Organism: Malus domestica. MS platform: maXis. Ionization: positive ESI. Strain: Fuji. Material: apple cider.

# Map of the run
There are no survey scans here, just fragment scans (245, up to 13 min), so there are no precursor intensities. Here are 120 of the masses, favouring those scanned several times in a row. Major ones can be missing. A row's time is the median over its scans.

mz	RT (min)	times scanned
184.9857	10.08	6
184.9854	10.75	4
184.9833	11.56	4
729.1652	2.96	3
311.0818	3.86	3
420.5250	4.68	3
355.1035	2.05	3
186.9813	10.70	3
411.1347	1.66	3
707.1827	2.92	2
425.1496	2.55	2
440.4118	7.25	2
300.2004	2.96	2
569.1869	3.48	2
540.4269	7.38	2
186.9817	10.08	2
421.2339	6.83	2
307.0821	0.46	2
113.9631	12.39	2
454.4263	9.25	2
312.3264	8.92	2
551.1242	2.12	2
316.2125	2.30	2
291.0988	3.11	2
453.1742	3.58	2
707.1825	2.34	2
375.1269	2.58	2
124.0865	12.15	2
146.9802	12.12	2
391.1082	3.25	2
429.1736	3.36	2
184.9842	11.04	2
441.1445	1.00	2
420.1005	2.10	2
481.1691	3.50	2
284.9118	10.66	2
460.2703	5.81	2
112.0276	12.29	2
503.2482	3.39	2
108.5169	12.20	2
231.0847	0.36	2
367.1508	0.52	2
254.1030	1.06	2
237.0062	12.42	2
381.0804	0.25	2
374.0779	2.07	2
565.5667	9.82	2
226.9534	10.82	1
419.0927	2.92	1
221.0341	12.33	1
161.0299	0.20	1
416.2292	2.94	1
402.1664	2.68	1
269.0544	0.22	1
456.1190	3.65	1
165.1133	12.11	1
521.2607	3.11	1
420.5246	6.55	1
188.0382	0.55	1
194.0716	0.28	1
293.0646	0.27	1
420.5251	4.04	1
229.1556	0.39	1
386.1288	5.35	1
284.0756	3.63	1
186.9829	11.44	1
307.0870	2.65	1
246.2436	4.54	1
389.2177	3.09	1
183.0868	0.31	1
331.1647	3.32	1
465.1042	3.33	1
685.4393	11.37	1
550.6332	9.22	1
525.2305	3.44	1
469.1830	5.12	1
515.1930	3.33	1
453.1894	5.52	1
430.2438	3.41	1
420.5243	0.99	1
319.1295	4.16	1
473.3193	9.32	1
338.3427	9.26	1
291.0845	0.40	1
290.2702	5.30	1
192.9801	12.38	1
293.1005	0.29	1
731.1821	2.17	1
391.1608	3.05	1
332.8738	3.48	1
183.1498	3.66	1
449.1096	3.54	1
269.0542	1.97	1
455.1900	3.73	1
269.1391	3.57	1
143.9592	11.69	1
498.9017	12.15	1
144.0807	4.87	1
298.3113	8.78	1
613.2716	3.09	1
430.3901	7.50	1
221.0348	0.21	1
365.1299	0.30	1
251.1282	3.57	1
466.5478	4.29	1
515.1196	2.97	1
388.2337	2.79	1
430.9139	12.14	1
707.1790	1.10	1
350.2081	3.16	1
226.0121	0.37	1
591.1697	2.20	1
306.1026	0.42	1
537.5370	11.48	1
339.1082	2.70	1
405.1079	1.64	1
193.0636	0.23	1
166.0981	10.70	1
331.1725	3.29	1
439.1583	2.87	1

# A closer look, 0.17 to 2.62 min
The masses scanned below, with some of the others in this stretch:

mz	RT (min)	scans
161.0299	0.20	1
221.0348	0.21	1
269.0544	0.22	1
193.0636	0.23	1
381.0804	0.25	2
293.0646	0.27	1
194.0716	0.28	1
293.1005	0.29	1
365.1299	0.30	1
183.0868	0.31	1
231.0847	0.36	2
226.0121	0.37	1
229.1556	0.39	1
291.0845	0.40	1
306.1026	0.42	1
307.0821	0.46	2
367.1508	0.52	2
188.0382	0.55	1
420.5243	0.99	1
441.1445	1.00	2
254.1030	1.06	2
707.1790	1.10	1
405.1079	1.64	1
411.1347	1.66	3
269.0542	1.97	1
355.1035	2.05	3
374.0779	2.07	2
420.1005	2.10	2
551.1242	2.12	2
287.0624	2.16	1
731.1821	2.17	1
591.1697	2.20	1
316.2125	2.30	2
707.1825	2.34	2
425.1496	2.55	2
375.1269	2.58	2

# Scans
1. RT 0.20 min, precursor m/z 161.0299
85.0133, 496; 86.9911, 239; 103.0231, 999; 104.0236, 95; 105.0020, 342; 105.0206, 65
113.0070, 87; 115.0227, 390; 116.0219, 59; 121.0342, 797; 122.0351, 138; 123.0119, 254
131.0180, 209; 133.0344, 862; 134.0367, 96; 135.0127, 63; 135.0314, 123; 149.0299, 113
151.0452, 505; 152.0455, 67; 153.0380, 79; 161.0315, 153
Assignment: Reads as magnesium adduct ion (MgC4H9O5+).

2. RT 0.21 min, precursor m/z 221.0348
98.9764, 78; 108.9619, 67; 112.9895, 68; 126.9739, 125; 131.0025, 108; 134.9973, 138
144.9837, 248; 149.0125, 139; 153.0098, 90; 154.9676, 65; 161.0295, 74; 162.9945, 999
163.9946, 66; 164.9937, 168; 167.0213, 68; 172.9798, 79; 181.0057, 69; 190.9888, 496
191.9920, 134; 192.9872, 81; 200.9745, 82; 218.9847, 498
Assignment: Reads as calcium adduct ion (CaC7H12NO3Na+).

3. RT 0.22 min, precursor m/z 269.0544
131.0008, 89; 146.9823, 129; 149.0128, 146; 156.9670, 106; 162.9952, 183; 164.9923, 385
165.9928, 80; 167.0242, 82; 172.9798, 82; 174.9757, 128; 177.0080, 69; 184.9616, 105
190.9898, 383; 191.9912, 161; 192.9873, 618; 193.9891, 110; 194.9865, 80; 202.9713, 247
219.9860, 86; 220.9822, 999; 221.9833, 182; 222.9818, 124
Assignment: Likely metal adduct ion. A better scan would help confirm this.

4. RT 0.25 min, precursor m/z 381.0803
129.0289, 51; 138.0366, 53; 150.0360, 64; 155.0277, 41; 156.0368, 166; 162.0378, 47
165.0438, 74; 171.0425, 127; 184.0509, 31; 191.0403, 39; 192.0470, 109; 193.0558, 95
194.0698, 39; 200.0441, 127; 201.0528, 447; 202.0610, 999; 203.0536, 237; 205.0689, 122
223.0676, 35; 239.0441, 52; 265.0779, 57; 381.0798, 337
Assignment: No formula scored well. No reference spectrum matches.

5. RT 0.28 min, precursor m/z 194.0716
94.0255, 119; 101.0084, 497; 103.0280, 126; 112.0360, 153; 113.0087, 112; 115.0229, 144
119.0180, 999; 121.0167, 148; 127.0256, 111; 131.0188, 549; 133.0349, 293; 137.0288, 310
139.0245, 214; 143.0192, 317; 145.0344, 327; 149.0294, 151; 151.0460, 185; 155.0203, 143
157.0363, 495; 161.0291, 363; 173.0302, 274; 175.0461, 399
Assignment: No formula scored well. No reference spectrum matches.

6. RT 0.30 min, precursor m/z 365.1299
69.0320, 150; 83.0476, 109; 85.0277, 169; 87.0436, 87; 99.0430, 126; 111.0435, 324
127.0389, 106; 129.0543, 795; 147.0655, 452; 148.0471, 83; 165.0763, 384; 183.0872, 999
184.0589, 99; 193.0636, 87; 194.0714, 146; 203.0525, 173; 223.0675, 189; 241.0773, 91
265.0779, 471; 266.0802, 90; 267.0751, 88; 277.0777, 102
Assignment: Fragments with one fitting formula: 87.0436 C4H7O2+. No formula scored well. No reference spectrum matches.

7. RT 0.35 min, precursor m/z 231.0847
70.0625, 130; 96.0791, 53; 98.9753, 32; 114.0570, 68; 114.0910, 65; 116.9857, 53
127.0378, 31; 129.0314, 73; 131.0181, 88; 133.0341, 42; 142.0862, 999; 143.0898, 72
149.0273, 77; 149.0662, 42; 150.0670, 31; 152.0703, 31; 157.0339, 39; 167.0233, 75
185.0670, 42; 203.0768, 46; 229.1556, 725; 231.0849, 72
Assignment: Ion formula probably C8H16NaO6+. Another ion of the same compound would help confirm this. Some main peaks are unassigned, so the spectrum may be mixed.

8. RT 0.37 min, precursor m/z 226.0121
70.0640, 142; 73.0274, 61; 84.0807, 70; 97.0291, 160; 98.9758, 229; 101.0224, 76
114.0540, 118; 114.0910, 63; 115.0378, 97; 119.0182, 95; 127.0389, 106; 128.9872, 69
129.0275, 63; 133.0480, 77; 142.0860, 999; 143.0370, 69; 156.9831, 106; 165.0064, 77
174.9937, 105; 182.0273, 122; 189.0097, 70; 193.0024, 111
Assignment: Fragments with one fitting formula: 73.0274 C3H5O2+. No formula scored well. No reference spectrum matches.

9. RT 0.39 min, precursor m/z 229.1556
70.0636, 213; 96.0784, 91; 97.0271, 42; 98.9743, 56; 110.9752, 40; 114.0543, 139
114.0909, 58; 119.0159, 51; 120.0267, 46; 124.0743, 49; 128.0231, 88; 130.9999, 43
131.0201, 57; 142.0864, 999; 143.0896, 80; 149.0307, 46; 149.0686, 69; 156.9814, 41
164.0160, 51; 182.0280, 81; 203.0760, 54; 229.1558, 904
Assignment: [M]+ of C11H21N2O3; best candidate, uncertain: Tmap, CC(C(=O)N1CCCC1C(=O)[O-])[N+](C)(C)C. A better scan would help confirm this.
Peak formulas, by exact mass:
  97.0271 C5H5O2+
  114.0543 C5H8NO2+
  114.0909 C6H12NO+
  124.0743 C7H10NO+
  142.0864 C7H12NO2+
  229.1558 C11H21N2O3+ precursor
Possible structures for C11H20N2O3 [M]+ (probability):
  Tmap, CC(C(=O)N1CCCC1C(=O)[O-])[N+](C)(C)C 63%
  something else 37%

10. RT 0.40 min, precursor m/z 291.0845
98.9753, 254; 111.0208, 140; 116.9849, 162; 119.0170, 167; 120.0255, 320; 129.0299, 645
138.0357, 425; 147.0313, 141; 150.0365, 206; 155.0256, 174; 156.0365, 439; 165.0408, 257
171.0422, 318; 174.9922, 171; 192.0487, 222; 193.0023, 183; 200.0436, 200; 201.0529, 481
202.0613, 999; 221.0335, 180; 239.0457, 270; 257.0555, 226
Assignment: Neutral losses: C6H10O5 to 129.0299, C6H12O6 to 111.0208. No formula scored well. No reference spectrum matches.

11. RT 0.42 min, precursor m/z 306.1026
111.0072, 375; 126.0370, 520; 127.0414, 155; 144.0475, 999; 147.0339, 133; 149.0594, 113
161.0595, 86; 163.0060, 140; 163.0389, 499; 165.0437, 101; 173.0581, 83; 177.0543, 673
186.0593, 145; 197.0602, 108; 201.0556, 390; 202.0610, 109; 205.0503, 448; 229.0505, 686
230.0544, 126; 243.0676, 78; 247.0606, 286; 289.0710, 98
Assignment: C12H20NO6S+; most likely C12H19NO6S as [M+H]+. No structure assigned. A better scan would help confirm this.
Peak formulas, by exact mass:
  111.0072 C5H3O3+
  126.0370 C6H8NS+
  144.0475 C6H10NOS+
  149.0594 C9H9O2+
  161.0595 C10H9O2+
  163.0060 C5H7O4S+
  163.0389 C9H7O3+
  173.0581 C11H9O2+
  177.0543 C10H9O3+
  186.0593 C8H12NO2S+
  201.0556 C12H9O3+
  205.0503 C11H9O4+
  243.0676 C11H15O4S+
Possible structures for C12H19NO6S [M+H]+ (probability):
  Cc1ncsc1CCOC1OC(CO)C(O)C(O)C1O (in silico) 16%
  something else 84%

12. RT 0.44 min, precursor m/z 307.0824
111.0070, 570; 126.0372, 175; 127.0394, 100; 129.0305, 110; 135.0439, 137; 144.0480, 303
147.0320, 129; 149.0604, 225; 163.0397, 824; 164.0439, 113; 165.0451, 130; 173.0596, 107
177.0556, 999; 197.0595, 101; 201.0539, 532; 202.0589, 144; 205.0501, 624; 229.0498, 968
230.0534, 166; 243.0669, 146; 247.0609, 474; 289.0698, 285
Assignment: C15H15O7+; most likely C15H14O7 as [M+H]+. No structure assigned.
Peak formulas, by exact mass:
  111.0070 C5H3O3+
  127.0394 C6H7O3+
  135.0439 C8H7O2+
  149.0604 C9H9O2+
  163.0397 C9H7O3+
  173.0596 C11H9O2+
  197.0595 C13H9O2+
  201.0539 C12H9O3+
  205.0501 C11H9O4+
  229.0498 C13H9O4+
  247.0609 C13H11O5+
  289.0698 C15H13O6+

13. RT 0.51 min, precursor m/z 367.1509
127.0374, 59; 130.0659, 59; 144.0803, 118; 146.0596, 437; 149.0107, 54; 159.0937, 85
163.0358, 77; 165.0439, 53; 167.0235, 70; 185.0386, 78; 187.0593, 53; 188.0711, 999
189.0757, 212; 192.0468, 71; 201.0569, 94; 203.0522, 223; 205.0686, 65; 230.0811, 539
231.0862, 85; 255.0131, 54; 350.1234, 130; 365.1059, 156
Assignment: [M+H]+ of C17H22N2O7; a weak lead is 1-beta-D-Glucopyranosyl-L-tryptophan, NC(Cc1cn(C2OC(CO)C(O)C(O)C2O)c2ccccc12)C(=O)O or something close to it.
Peak formulas, by exact mass:
  130.0659 C9H8N+
  144.0803 C10H10N+
  146.0596 C9H8NO+
  163.0358 C4H7N2O5+
  187.0593 C8H11O5+
  188.0711 C11H10NO2+
  205.0686 C8H13O6+
  230.0811 C13H12NO3+
  350.1234 C17H20NO7+
Possible structures for C17H22N2O7 [M+H]+ (probability):
  1-beta-D-Glucopyranosyl-L-tryptophan, NC(Cc1cn(C2OC(CO)C(O)C(O)C2O)c2ccccc12)C(=O)O 18%
  Tryptophan 2-C-mannoside, NC(Cc1c(C2OC(CO)C(O)C(O)C2O)[nH]c2ccccc12)C(=O)O 7%
  something else 75%

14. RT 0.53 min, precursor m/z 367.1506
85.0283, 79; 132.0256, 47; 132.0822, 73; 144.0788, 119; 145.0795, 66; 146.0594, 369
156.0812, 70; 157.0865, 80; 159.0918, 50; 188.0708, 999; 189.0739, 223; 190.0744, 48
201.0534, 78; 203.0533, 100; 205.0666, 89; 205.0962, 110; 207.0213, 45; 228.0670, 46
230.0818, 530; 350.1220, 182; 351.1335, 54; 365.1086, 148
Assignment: C17H23N2O7+; most likely C17H22N2O7 as [M+H]+. No structure assigned.
Peak formulas, by exact mass:
  85.0283 C4H5O2+
  146.0594 C9H8NO+
  156.0812 C11H10N+
  157.0865 C8H13O3+
  159.0918 C10H11N2+
  188.0708 C11H10NO2+
  201.0534 C12H9O3+
  203.0533 C8H11O6+
  205.0962 C11H13N2O2+
  230.0818 C13H12NO3+
  350.1220 C17H20NO7+
Possible structures for C17H22N2O7 [M+H]+ (probability):
  Tryptophan 2-C-mannoside, NC(Cc1c(C2OC(CO)C(O)C(O)C2O)[nH]c2ccccc12)C(=O)O 29%
  1-beta-D-Glucopyranosyl-L-tryptophan, NC(Cc1cn(C2OC(CO)C(O)C(O)C2O)c2ccccc12)C(=O)O 9%
  NC(Cc1c[nH]c2ccccc12)C(=O)OC1C(O)OC(CO)C(O)C1O 4%
  something else 58%

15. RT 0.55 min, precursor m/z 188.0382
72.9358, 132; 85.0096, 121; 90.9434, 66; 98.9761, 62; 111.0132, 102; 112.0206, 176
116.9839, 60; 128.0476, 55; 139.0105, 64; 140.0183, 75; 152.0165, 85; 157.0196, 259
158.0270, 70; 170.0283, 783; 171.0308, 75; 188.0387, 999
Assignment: C7H10NO3S+; most likely C7H9NO3S as [M+H]+. No structure assigned.

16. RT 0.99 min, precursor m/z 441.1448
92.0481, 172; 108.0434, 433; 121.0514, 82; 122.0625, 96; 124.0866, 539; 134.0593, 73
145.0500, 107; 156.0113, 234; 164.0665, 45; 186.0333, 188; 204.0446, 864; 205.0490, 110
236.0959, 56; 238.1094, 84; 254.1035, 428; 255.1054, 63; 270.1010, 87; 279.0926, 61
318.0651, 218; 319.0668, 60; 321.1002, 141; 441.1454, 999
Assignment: [M+H]+ of C18H24N4O7S, probably Cc1cc(C)nc(NS(=O)(=O)c2ccc(NC3OC(CO)C(O)C(O)C3O)cc2)n1.
Peak formulas, by exact mass:
  92.0481 C6H6N+
  108.0434 C6H6NO+
  121.0514 C5H5N4+
  122.0625 C4H12NOS+
  124.0866 C6H10N3+ (*Nc1nc(C)cc(C)n1)
  134.0593 C8H8NO+
  156.0113 C6H6NO2S+
  164.0665 C4H10N3O4+
  236.0959 C9H18NO4S+
  238.1094 C9H20NO4S+
  270.1010 C9H20NO6S+
  318.0651 C12H16NO7S+ (*S(=O)(=O)c1ccc(NC2OC(CO)C(O)C(O)C2O)cc1)
  441.1454 C18H25N4O7S+ precursor
Possible structures for C18H24N4O7S [M+H]+ (probability):
  Cc1cc(C)nc(NS(=O)(=O)c2ccc(NC3OC(CO)C(O)C(O)C3O)cc2)n1 76%
  something else 24%

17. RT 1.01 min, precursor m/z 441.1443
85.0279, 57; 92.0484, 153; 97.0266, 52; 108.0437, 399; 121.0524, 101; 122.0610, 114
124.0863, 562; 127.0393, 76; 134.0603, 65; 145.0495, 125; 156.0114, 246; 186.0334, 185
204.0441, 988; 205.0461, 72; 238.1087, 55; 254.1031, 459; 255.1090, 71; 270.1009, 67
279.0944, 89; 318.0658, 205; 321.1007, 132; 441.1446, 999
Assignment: [M+H]+ of C18H24N4O7S, probably Cc1cc(C)nc(NS(=O)(=O)c2ccc(NC3OC(CO)C(O)C(O)C3O)cc2)n1. Class: Benzene and substituted derivatives.
Peak formulas, by exact mass:
  85.0279 C4H5O2+
  92.0484 C6H6N+
  108.0437 C6H6NO+
  121.0524 C7H7NO+•
  122.0610 C7H8NO+
  124.0863 C6H10N3+ (*Nc1nc(C)cc(C)n1)
  127.0393 C6H7O3+
  134.0603 C8H8NO+
  156.0114 C6H6NO2S+
  254.1031 C12H16NO5+ (*c1ccc(NC2OC(CO)C(O)C(O)C2O)cc1)
  270.1009 C9H20NO6S+
  441.1446 C18H25N4O7S+ precursor
Possible structures for C18H24N4O7S [M+H]+ (probability):
  Cc1cc(C)nc(NS(=O)(=O)c2ccc(NC3OC(CO)C(O)C(O)C3O)cc2)n1 76%
  something else 24%

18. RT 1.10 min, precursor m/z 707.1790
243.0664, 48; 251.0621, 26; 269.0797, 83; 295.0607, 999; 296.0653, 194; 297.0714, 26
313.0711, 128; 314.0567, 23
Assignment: [M+H]+ of C32H34O18; best candidate, uncertain: O=C(OC1CC(O)(C(=O)O)CC(O)C1O)C1=Cc2cc(O)c(O)cc2C(c2ccc(O)c(O)c2)C1C(=O)OC1CC(O)(C(=O)O)CC(O)C1O.
Peak formulas, by exact mass:
  243.0664 C14H11O4+
  269.0797 C16H13O4+
  295.0607 C17H11O5+
  313.0711 C17H13O6+
Possible structures for C32H34O18 [M+H]+ (probability):
  O=C(OC1CC(O)(C(=O)O)CC(O)C1O)C1=Cc2cc(O)c(O)cc2C(c2ccc(O)c(O)c2)C1C(=O)OC1CC(O)(C(=O)O)CC(O)C1O 51%
  O=C(C=Cc1cc(O)c2c(c1)C(c1ccc(O)c(O)c1)C(C(=O)OC1CC(O)(C(=O)O)CC(O)C1O)O2)OC1CC(O)(C(=O)O)CC(O)C1O 4%
  O=C(C=Cc1ccc(O)c2c1C(C(=O)OC1CC(O)(C(=O)O)CC(O)C1O)C(c1ccc(O)c(O)c1)O2)OC1CC(O)(C(=O)O)CC(O)C1O 4%
  O=C(C=Cc1cc(O)c2c(c1)C(C(=O)OC1CC(O)(C(=O)O)CC(O)C1O)C(c1ccc(O)c(O)c1)O2)OC1CC(O)(C(=O)O)CC(O)C1O 3%
  something else 38%

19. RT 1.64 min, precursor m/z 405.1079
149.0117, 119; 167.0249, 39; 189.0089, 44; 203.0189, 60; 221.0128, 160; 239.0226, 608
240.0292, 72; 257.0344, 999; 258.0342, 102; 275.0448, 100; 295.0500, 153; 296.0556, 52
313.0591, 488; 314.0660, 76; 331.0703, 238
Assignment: Ranked ion formulas (unconfirmed): C14H21N4O8S+, score 0.16. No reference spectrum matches.

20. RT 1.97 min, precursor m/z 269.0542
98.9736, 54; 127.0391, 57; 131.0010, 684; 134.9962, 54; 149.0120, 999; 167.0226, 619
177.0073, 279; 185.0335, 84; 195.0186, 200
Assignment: Likely metal adduct ion.

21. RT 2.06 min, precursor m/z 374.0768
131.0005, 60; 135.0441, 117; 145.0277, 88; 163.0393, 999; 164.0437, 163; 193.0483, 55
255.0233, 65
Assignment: Ranked ion formulas (unconfirmed): C17H16ClF3NO3+, score 0.31. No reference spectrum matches.

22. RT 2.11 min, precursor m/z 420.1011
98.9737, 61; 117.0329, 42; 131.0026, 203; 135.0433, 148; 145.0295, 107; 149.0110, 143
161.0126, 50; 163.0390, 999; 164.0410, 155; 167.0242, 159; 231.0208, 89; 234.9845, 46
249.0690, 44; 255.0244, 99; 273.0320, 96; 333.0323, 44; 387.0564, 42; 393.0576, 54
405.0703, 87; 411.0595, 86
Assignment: Ranked ion formulas (unconfirmed): C22H18N3O4S+, score 0.10. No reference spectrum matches.

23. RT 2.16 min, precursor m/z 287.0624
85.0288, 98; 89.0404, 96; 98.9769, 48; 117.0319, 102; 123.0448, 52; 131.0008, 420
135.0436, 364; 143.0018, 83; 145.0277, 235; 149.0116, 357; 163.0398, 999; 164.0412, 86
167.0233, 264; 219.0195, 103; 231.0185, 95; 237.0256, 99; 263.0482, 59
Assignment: Fragments with one fitting formula: 123.0448 C7H7O2+, 85.0288 C4H5O2+. No formula scored well. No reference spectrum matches.

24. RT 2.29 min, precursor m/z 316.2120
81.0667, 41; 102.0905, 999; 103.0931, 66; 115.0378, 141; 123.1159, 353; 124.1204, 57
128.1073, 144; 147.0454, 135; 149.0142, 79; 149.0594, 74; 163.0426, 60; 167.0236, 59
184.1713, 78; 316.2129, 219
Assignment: C16H30NO5+; most likely C16H29NO5 as [M+H]+. No structure assigned.
Peak formulas, by exact mass:
  102.0905 C5H12NO+
  115.0378 C5H7O3+
  123.1159 C9H15+
  128.1073 C7H14NO+
  149.0594 C9H9O2+
  316.2129 C16H30NO5+ precursor
Possible structures for C16H29NO5 [M+H]+ (probability):
  COC(=O)CCC(=O)OCCN1C(C)(C)CC(O)CC1(C)C 21%
  COC(=O)CCC(=O)OC1CC(C)(C)N(CCO)C(C)(C)C1 (in silico) 6%
  something else 73%

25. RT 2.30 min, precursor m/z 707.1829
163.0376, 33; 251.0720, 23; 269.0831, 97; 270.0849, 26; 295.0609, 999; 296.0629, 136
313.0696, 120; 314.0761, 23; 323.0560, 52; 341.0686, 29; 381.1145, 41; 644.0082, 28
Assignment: [M+H]+ of C32H34O18; best candidate, uncertain: O=C(OC1CC(O)(C(=O)O)CC(O)C1O)C1=Cc2cc(O)c(O)cc2C(c2ccc(O)c(O)c2)C1C(=O)OC1CC(O)(C(=O)O)CC(O)C1O.
Peak formulas, by exact mass:
  295.0609 C17H11O5+
  313.0696 C17H13O6+
  323.0560 C18H11O6+
  381.1145 C18H21O9+
Possible structures for C32H34O18 [M+H]+ (probability):
  O=C(OC1CC(O)(C(=O)O)CC(O)C1O)C1=Cc2cc(O)c(O)cc2C(c2ccc(O)c(O)c2)C1C(=O)OC1CC(O)(C(=O)O)CC(O)C1O 51%
  O=C(C=Cc1cc(O)c2c(c1)C(c1ccc(O)c(O)c1)C(C(=O)OC1CC(O)(C(=O)O)CC(O)C1O)O2)OC1CC(O)(C(=O)O)CC(O)C1O 4%
  O=C(C=Cc1ccc(O)c2c1C(C(=O)OC1CC(O)(C(=O)O)CC(O)C1O)C(c1ccc(O)c(O)c1)O2)OC1CC(O)(C(=O)O)CC(O)C1O 4%
  O=C(C=Cc1cc(O)c2c(c1)C(C(=O)OC1CC(O)(C(=O)O)CC(O)C1O)C(c1ccc(O)c(O)c1)O2)OC1CC(O)(C(=O)O)CC(O)C1O 3%
  something else 38%

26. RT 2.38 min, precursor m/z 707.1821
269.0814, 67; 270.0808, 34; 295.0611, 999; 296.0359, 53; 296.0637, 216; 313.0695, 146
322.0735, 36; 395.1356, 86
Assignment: C32H35O18+; most likely C32H34O18 as [M+H]+. No structure assigned.
Peak formulas, by exact mass:
  269.0814 C16H13O4+
  295.0611 C17H11O5+
  313.0695 C17H13O6+
Possible structures for C32H34O18 [M+H]+ (probability):
  O=C(OC1CC(O)(C(=O)O)CC(O)C1O)C1=Cc2cc(O)c(O)cc2C(c2ccc(O)c(O)c2)C1C(=O)OC1CC(O)(C(=O)O)CC(O)C1O 50%
  O=C(C=Cc1cc(O)c2c(c1)C(c1ccc(O)c(O)c1)C(C(=O)OC1CC(O)(C(=O)O)CC(O)C1O)O2)OC1CC(O)(C(=O)O)CC(O)C1O 4%
  O=C(C=Cc1ccc(O)c2c1C(C(=O)OC1CC(O)(C(=O)O)CC(O)C1O)C(c1ccc(O)c(O)c1)O2)OC1CC(O)(C(=O)O)CC(O)C1O 4%
  O=C(C=Cc1cc(O)c2c(c1)C(C(=O)OC1CC(O)(C(=O)O)CC(O)C1O)C(c1ccc(O)c(O)c1)O2)OC1CC(O)(C(=O)O)CC(O)C1O 3%
  something else 39%

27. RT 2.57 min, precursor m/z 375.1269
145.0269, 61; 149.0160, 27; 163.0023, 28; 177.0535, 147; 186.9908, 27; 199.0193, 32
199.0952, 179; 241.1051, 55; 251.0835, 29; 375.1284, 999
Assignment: C14H24NaO10+; most likely C14H24O10 as [M+Na]+. No structure assigned.
Peak formulas, by exact mass:
  177.0535 C10H9O3+
  199.0193 C6H8NaO6+
  375.1284 C14H24NaO10+ precursor

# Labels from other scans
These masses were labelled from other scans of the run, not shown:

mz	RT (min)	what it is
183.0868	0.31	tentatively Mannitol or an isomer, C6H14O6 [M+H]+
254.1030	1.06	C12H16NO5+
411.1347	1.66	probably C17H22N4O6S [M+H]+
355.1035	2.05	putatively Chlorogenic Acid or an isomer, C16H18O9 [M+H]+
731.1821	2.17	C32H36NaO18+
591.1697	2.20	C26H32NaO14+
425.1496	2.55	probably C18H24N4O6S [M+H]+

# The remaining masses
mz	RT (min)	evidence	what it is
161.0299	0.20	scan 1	probably a magnesium adduct ion
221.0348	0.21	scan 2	probably a calcium adduct ion
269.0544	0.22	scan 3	probably a metal adduct ion
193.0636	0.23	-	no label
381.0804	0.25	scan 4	no label
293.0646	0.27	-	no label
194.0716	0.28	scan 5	no label
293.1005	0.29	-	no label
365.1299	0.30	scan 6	no label
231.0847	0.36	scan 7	tentatively C8H16NaO6+ (the spectrum may be mixed)
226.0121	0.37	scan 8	no label
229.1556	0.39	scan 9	tentatively Tmap, C11H21N2O3 [M]+
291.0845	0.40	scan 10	no label
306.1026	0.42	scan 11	probably C12H19NO6S [M+H]+
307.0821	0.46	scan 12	probably C15H14O7 [M+H]+
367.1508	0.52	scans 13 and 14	tentatively 1-beta-D-Glucopyranosyl-L-tryptophan or an isomer, C17H22N2O7 [M+H]+
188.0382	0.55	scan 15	probably C7H9NO3S [M+H]+
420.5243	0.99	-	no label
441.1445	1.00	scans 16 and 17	likely Cc1cc(C)nc(NS(=O)(=O)c2ccc(NC3OC(CO)C(O)C(O)C3O)cc2)n1, C18H24N4O7S [M+H]+
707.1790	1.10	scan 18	tentatively O=C(OC1CC(O)(C(=O)O)CC(O)C1O)C1=Cc2cc(O)c(O)cc2C(c2ccc(O)c(O)c2)C1C(=O)OC1CC(O)(C(=O)O)CC(O)C1O, C32H34O18 [M+H]+
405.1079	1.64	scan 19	no label
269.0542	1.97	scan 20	probably a metal adduct ion
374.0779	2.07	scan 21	no label
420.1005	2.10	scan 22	no label
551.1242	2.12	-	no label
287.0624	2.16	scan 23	no label
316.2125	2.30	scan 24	probably C16H29NO5 [M+H]+
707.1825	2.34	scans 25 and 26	tentatively O=C(OC1CC(O)(C(=O)O)CC(O)C1O)C1=Cc2cc(O)c(O)cc2C(c2ccc(O)c(O)c2)C1C(=O)OC1CC(O)(C(=O)O)CC(O)C1O, C32H34O18 [M+H]+
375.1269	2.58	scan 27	probably C14H24O10 [M+Na]+